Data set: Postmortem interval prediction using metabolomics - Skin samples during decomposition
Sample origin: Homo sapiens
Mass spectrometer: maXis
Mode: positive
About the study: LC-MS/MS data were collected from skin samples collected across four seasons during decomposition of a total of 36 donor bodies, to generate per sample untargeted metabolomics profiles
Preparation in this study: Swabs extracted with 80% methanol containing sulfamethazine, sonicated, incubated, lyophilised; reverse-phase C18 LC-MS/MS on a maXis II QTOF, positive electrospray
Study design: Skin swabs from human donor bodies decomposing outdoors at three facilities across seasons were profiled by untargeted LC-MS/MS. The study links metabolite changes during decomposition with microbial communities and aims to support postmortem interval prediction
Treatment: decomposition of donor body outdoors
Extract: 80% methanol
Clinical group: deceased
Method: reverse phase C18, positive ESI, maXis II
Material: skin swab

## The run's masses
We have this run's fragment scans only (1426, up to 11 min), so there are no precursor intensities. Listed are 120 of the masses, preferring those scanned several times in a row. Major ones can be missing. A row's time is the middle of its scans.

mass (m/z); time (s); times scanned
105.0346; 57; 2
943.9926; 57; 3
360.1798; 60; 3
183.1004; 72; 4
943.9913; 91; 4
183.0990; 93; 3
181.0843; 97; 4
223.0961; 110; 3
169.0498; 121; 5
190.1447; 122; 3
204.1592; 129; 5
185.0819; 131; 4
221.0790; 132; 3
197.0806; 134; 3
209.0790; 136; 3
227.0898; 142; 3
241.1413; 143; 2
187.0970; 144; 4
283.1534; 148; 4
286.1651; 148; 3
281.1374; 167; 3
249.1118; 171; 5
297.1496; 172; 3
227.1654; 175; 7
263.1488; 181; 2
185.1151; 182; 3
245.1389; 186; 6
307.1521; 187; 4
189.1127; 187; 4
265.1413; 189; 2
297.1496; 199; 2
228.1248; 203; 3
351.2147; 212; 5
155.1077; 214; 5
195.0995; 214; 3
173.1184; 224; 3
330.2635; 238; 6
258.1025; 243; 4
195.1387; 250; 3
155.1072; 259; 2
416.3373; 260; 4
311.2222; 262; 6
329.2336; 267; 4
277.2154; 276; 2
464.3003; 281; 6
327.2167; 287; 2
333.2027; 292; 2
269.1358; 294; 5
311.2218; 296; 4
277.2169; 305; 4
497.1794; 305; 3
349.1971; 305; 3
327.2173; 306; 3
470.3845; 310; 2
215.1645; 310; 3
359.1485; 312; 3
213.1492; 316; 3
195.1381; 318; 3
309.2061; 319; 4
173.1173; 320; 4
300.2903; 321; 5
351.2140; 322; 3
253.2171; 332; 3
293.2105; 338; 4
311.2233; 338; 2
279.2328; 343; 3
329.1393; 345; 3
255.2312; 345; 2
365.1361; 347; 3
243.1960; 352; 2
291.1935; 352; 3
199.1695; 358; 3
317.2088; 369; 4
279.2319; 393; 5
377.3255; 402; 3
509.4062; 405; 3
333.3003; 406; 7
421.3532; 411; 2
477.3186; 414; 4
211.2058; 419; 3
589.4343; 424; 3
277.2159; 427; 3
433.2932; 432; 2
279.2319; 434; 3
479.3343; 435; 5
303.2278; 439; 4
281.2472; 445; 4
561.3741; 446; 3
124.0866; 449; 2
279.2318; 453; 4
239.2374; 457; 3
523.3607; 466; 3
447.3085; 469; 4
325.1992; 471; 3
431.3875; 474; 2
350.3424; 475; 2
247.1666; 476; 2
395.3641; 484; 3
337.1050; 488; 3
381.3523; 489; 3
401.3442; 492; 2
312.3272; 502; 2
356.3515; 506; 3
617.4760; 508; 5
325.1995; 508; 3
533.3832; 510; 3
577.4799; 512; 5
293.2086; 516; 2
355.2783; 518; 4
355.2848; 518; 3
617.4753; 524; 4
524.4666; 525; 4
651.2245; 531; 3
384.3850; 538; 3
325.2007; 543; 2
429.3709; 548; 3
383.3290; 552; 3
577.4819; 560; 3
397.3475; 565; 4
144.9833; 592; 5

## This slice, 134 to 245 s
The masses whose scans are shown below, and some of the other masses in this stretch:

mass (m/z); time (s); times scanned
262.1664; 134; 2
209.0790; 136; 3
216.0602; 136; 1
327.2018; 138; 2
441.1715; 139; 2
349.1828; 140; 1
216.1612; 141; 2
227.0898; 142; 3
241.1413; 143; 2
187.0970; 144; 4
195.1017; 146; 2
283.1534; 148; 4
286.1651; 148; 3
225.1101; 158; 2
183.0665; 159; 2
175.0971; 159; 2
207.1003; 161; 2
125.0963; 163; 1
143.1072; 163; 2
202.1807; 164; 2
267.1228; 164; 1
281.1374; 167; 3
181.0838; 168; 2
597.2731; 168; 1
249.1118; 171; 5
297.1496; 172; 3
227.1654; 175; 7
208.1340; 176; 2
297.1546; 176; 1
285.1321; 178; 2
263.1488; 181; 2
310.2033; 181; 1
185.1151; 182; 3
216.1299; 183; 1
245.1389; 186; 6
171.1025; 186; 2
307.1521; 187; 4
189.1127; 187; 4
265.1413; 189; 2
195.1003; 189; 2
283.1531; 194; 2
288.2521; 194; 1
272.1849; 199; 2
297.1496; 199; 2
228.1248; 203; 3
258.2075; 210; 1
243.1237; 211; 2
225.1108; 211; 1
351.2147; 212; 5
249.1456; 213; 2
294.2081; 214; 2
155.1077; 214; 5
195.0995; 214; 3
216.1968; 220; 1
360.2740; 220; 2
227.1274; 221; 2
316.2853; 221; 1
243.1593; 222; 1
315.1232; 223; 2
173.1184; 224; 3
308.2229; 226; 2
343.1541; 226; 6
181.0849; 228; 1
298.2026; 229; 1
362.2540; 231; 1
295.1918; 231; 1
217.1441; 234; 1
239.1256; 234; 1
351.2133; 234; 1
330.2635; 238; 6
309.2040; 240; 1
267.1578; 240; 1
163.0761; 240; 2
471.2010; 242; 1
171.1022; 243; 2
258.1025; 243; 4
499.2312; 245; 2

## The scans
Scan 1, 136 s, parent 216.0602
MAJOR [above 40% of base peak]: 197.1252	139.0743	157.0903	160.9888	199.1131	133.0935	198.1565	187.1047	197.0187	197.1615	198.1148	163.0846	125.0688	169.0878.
Tentative composition C10H11NNaO3+. This ion alone may not settle the call.

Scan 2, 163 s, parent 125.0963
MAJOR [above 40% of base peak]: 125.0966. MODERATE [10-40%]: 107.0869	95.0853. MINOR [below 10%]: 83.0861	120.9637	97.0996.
C8H13O+; most likely C8H12O as [M+H]+. No structure assigned. Confidence 0.90.
Ranked candidates for C8H12O [M+H]+:
3-methyl-4-methylidenehex-5-en-2-one, C=CC(=C)C(C)C(C)=O 0.14
6-methyl-8-oxatricyclo[3.2.1.02,4]octane, CC1CC2OC1C1CC21 0.06
3,5,5-trimethyl-2-cyclopenten-1-one, CC1=CC(=O)C(C)(C)C1 0.05
something else 0.75
Peak assignments:
83.0861 C6H11+ (C2H2O lost)
95.0853 C7H11+ (CH2O lost)
97.0996 C7H13+ (CO lost)
107.0869 C8H11+ (H2O lost)
125.0966 C8H13O+ (precursor)

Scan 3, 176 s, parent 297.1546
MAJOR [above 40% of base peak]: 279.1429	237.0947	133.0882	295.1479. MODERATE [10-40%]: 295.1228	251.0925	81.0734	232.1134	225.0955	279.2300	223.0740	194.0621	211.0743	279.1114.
Neutral losses: H2O to 279.1429. No formula scored well. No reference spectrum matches.

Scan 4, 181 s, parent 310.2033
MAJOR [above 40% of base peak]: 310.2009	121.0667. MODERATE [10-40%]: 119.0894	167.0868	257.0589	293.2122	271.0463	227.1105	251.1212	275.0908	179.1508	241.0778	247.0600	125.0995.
Tentative composition C17H28NO4+. This scan alone may not settle the call. Some main peaks are unassigned, so the spectrum may be mixed.

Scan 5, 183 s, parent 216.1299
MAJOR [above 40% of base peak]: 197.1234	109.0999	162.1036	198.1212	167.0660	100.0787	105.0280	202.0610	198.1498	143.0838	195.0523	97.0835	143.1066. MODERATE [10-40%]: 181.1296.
Tentative composition C11H19O4+. What was isolated is the M+1 isotope of that ion.

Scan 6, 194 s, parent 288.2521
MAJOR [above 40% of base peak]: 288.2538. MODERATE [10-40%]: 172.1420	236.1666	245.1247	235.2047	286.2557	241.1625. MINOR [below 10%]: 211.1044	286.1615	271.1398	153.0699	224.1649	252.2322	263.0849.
Neutral losses: 2 H2O to 252.2322. No formula scored well. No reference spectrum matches.

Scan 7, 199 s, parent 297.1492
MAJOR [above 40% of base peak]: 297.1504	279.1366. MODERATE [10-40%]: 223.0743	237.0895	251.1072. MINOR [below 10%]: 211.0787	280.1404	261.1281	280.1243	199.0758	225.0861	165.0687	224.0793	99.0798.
C19H21O3+; most likely C19H20O3 as [M+H]+. No structure assigned. Confidence 0.93.
Peak assignments:
99.0798 C6H11O+
165.0687 C13H9+
199.0758 C13H11O2+ (C6H10O lost)
223.0743 C15H11O2+ (C4H10O lost)
237.0895 C16H13O2+ (C3H8O lost)
251.1072 C17H15O2+ (C2H6O lost)
261.1281 C19H17O+ (2 H2O lost)
279.1366 C19H19O2+ (H2O lost)
297.1504 C19H21O3+ (precursor)

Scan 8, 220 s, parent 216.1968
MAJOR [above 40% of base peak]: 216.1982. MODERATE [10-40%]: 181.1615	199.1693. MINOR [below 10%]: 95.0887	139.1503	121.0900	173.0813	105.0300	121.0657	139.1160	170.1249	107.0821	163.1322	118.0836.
Neutral losses: NH3 to 199.1693, H2O + NH3 to 181.1615. No formula scored well. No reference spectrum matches.

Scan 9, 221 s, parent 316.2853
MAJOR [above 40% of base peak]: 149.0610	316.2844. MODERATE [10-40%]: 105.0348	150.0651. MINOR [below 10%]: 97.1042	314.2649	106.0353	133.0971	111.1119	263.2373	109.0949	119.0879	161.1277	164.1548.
Tentative composition C18H38NO3+. This scan alone may not settle the call.

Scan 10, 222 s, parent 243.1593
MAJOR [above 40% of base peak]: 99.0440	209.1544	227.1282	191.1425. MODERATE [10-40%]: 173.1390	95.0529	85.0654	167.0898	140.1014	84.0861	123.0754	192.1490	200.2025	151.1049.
Tentative composition C13H23O4+. This scan alone may not settle the call.

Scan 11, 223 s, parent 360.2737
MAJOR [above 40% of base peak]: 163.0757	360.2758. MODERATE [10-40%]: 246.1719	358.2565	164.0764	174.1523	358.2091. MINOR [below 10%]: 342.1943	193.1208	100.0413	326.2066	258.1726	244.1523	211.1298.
Tentative composition C19H38NO5+. Confidence 0.60.
Ranked candidates for C19H37NO5 [M+H]+:
CC1CCCCC1OCCCCCCN1CC(O)C(O)C(O)C1CO 0.11
CC1CCC(OCCCCCCN2CC(O)C(O)C(O)C2CO)CC1 0.05
CC1CCCC(OCCCCCCN2CC(O)C(O)C(O)C2CO)C1 0.04
something else 0.80
Peak assignments:
163.0757 C10H11O2+
193.1208 C12H17O2+
244.1523 C12H22NO4+
246.1719 C12H24NO4+
258.1726 C13H24NO4+
360.2758 C19H38NO5+ (precursor)

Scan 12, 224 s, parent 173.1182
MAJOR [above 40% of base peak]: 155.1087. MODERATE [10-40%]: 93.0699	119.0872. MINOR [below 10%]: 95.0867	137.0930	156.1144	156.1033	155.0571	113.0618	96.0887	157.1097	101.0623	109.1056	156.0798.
Tentative composition C9H17O3+. This scan alone may not settle the call.

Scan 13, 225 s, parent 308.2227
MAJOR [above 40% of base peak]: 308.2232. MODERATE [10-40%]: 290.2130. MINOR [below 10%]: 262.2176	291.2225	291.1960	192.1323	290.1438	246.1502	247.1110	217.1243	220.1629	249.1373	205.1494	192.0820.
C18H30NO3+; most likely C18H29NO3 as [M+H]+. No structure assigned. Confidence 0.83.
Ranked candidates for C18H29NO3 [M+H]+:
O=C(O)CC1(CN2CC3(CCCCC3)CC2=O)CCCCC1 0.38
CC(CC1=NOC2(C1)CC2C(=O)O)CC1CCCCC1(C)C 0.03
CC1(C)CC2CC(C)(CN2C(=O)C2CCCCC2C(=O)O)C1 0.03
something else 0.56
Peak assignments:
246.1502 C15H20NO2+
262.2176 C17H28NO+ (CH2O2 lost)
290.2130 C18H28NO2+ (H2O lost)
291.1960 C18H27O3+ (NH3 lost)
308.2232 C18H30NO3+ (precursor)

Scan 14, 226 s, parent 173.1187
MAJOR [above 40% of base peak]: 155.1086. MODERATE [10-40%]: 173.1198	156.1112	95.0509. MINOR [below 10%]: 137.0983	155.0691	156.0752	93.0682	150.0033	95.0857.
C9H17O3+; most likely C9H16O3 as [M+H]+. No structure assigned. Confidence 0.93.
Ranked candidates for C9H16O3 [M+H]+:
4-oxononanoic acid, CCCCCC(=O)CCC(=O)O 0.19
6-(2-hydroxybutyl)oxan-2-one, CCC(O)CC1CCCC(=O)O1 0.06
something else 0.75
Peak assignments:
93.0682 C7H9+
95.0509 C6H7O+
155.1086 C9H15O2+ (H2O lost)

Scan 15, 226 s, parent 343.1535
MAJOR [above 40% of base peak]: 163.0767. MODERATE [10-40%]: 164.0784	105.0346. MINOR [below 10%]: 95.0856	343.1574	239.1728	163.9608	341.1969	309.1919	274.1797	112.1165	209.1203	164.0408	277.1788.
Tentatively Di(propylene glycol) dibenzoate, CC(COCC(C)OC(=O)c1ccccc1)OC(=O)c1ccccc1 (C20H22O5, [M+H]+). This scan alone may not settle the call. Confidence 0.53.
Ranked candidates for C20H22O5 [M+H]+:
Di(propylene glycol) dibenzoate, CC(COCC(C)OC(=O)c1ccccc1)OC(=O)c1ccccc1 0.53
2-(2-benzoyloxypropoxy)propyl benzoate, CC(COC(=O)c1ccccc1)OCC(C)OC(=O)c1ccccc1 0.05
3-(3-benzoyloxypropoxy)propyl benzoate, O=C(OCCCOCCCOC(=O)c1ccccc1)c1ccccc1 0.05
something else 0.37
Peak assignments:
95.0856 C7H11+
105.0346 C7H5O+
163.0767 C10H11O2+
343.1574 C20H23O5+ (precursor)

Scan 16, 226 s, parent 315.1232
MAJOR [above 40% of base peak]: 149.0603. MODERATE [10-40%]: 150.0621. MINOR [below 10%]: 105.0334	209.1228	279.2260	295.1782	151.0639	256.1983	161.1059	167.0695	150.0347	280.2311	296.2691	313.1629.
[M+H]+ of C18H18O5, probably Diethylene glycol dibenzoate, O=C(OCCOCCOC(=O)c1ccccc1)c1ccccc1. Confidence 0.87.
Ranked candidates for C18H18O5 [M+H]+:
Diethylene glycol dibenzoate, O=C(OCCOCCOC(=O)c1ccccc1)c1ccccc1 0.87
something else 0.13
Peak assignments:
105.0334 C7H5O+ benzoyl
149.0603 C9H9O2+

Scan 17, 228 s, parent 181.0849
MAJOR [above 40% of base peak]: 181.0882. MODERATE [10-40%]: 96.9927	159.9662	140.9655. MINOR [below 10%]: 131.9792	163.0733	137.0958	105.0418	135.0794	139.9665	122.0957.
C10H13O3+; most likely C10H12O3 as [M+H]+. No structure assigned.

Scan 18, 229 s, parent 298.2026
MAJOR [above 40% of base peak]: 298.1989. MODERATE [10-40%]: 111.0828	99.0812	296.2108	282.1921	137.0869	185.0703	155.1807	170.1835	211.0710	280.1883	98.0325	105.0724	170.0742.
Tentative composition C16H28NO4+. This scan alone may not settle the call. Some main peaks are unassigned, so the spectrum may be mixed.

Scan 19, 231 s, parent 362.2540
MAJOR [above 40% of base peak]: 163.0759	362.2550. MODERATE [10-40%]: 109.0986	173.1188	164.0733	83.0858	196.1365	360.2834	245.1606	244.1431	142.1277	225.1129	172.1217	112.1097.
Small ions: 83.0858 C6H11+. No formula scored well. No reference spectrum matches.

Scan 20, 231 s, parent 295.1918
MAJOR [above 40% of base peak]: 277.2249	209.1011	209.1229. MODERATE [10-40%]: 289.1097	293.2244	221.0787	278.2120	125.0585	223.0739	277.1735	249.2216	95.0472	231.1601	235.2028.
Tentative composition C17H27O4+. This scan alone may not settle the call. Some main peaks are unassigned, so the spectrum may be mixed.

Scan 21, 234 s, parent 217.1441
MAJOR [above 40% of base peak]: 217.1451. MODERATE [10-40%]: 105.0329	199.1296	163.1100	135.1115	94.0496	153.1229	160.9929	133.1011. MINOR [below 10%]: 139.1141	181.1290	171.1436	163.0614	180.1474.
Composition C11H21O4+; not identified further. This scan alone may not settle the call.

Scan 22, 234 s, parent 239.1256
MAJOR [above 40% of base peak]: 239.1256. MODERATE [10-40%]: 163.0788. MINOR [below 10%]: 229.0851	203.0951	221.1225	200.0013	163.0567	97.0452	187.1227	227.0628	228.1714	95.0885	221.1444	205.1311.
Composition C13H19O4+; not identified further. This scan alone may not settle the call.

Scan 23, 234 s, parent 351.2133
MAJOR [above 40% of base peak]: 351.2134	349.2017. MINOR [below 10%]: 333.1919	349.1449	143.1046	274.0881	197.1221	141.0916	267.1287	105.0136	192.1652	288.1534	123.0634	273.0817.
Tentative composition C20H31O5+. This scan alone may not settle the call.

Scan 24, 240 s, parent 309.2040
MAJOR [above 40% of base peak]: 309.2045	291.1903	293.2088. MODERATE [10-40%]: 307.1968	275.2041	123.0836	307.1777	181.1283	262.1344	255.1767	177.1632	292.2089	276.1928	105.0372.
Tentative composition C18H29O4+. This scan alone may not settle the call.

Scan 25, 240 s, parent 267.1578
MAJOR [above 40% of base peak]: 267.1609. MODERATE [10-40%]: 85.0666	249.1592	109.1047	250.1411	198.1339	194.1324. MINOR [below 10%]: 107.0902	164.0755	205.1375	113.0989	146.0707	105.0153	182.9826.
Tentative composition C15H23O4+. This scan alone may not settle the call.

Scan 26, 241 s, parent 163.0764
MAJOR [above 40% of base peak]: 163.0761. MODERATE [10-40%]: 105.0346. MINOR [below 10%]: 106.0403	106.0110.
C10H11O2+; most likely C10H10O2 as [M+H]+. No structure assigned. Confidence 0.82.
Ranked candidates for C10H10O2 [M+H]+:
Allyl benzoate, C=CCOC(=O)c1ccccc1 0.32
Benzoylacetone, CC(=O)CC(=O)c1ccccc1 0.06
something else 0.62
Peak assignments:
105.0346 C7H5O+ (C3H6O lost)
163.0761 C10H11O2+ (precursor)

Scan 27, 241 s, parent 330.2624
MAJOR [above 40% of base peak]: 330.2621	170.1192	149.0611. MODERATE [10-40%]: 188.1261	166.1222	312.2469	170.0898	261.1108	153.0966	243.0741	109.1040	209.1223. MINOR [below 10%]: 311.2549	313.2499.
Tentative composition C18H36NO4+.

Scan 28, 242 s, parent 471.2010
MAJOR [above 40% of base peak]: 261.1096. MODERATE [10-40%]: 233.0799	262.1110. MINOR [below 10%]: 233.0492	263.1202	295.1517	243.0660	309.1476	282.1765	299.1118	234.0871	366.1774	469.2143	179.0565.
C24H32NaO8+; most likely C24H32O8 as [M+Na]+. No structure assigned. Confidence 0.78.

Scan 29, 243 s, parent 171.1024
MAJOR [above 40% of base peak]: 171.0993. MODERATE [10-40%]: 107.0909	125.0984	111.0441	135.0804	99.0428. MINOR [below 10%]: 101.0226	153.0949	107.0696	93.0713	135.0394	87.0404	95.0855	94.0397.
Neutral losses: CH2O2 to 125.0984. Small ions: 93.0713 C7H9+. No formula scored well. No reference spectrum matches.

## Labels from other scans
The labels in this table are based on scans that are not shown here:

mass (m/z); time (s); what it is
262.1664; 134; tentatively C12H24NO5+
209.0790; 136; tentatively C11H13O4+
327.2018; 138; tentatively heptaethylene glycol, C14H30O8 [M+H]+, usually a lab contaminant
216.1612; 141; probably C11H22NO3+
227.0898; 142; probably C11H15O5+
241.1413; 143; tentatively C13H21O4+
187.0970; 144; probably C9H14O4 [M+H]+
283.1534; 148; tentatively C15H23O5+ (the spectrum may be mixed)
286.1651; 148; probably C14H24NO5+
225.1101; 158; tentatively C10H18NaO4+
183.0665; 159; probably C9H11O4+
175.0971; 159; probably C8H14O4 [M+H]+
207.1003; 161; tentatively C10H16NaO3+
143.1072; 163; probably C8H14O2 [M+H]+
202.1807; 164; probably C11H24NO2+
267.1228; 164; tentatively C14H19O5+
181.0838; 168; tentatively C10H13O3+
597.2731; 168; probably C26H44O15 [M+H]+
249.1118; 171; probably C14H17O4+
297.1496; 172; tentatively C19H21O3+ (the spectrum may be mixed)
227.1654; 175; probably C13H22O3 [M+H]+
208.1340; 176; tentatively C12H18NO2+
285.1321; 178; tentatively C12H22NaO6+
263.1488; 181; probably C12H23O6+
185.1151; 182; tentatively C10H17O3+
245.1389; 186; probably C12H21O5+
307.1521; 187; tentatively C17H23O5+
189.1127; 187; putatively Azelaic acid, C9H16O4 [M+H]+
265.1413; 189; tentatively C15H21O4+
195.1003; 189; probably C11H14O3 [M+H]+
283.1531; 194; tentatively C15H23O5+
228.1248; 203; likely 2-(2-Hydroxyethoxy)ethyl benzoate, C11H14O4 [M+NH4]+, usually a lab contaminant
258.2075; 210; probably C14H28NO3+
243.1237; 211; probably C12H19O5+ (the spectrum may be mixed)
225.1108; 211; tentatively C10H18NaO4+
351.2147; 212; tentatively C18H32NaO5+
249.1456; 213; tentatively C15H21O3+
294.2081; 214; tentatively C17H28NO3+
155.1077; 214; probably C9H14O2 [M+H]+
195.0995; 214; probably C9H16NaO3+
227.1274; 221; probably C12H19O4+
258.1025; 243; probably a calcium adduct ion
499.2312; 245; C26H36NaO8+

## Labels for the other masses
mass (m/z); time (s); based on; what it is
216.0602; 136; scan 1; tentatively C10H11NNaO3+
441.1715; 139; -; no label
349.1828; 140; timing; probably [M+Na]+ of the molecule that gives 327.2018 (tentatively heptaethylene glycol), usually a lab contaminant
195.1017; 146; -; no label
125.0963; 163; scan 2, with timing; probably [M+H-H2O]+ of the molecule that gives 143.1072 (C8H14O2)
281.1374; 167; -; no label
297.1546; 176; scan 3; no label
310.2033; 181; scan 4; tentatively C17H28NO4+ (the spectrum may be mixed)
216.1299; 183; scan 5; perhaps an isotope peak of C11H19O4+
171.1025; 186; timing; probably [M+H-H2O]+ of the molecule that gives 189.1127 (putatively Azelaic acid)
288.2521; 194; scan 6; no label
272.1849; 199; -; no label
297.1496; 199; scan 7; probably C19H20O3 [M+H]+
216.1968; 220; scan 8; no label
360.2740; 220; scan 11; tentatively C19H38NO5+
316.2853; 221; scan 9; tentatively C18H38NO3+
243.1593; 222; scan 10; tentatively C13H23O4+
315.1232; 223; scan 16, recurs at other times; likely Diethylene glycol dibenzoate, C18H18O5 [M+H]+, usually a lab contaminant (perhaps background, or a peak's tail)
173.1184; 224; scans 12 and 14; probably C9H16O3 [M+H]+
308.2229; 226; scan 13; probably C18H29NO3 [M+H]+
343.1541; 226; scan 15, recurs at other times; tentatively Di(propylene glycol) dibenzoate, C20H22O5 [M+H]+, usually a lab contaminant (perhaps background, or a peak's tail)
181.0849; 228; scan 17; probably C10H12O3 [M+H]+
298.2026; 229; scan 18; tentatively C16H28NO4+ (the spectrum may be mixed)
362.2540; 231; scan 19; no label
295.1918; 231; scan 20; tentatively C17H27O4+ (the spectrum may be mixed)
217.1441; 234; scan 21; probably C11H21O4+
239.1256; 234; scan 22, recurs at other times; probably C13H19O4+ (perhaps background, or a peak's tail)
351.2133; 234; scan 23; tentatively C20H31O5+
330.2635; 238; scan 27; tentatively C18H36NO4+
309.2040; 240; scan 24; tentatively C18H29O4+
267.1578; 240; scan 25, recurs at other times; tentatively C15H23O4+ (perhaps background, or a peak's tail)
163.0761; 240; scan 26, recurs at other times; probably C10H10O2 [M+H]+ (perhaps background, or a peak's tail)
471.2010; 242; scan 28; probably C24H32O8 [M+Na]+
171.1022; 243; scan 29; no label

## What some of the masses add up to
- At 138 s, 2 masses probably come from one molecule, tentatively heptaethylene glycol (C14H30O8), usually a lab contaminant: 327.2018 [M+H]+ and 349.1828 [M+Na]+.
- At 163 s, 2 masses probably come from one molecule, C8H14O2: 143.1072 [M+H]+ and 125.0963 [M+H-H2O]+.
- At 187 s, 2 masses probably come from one molecule, putatively Azelaic acid (C9H16O4): 189.1127 [M+H]+ and 171.1025 [M+H-H2O]+.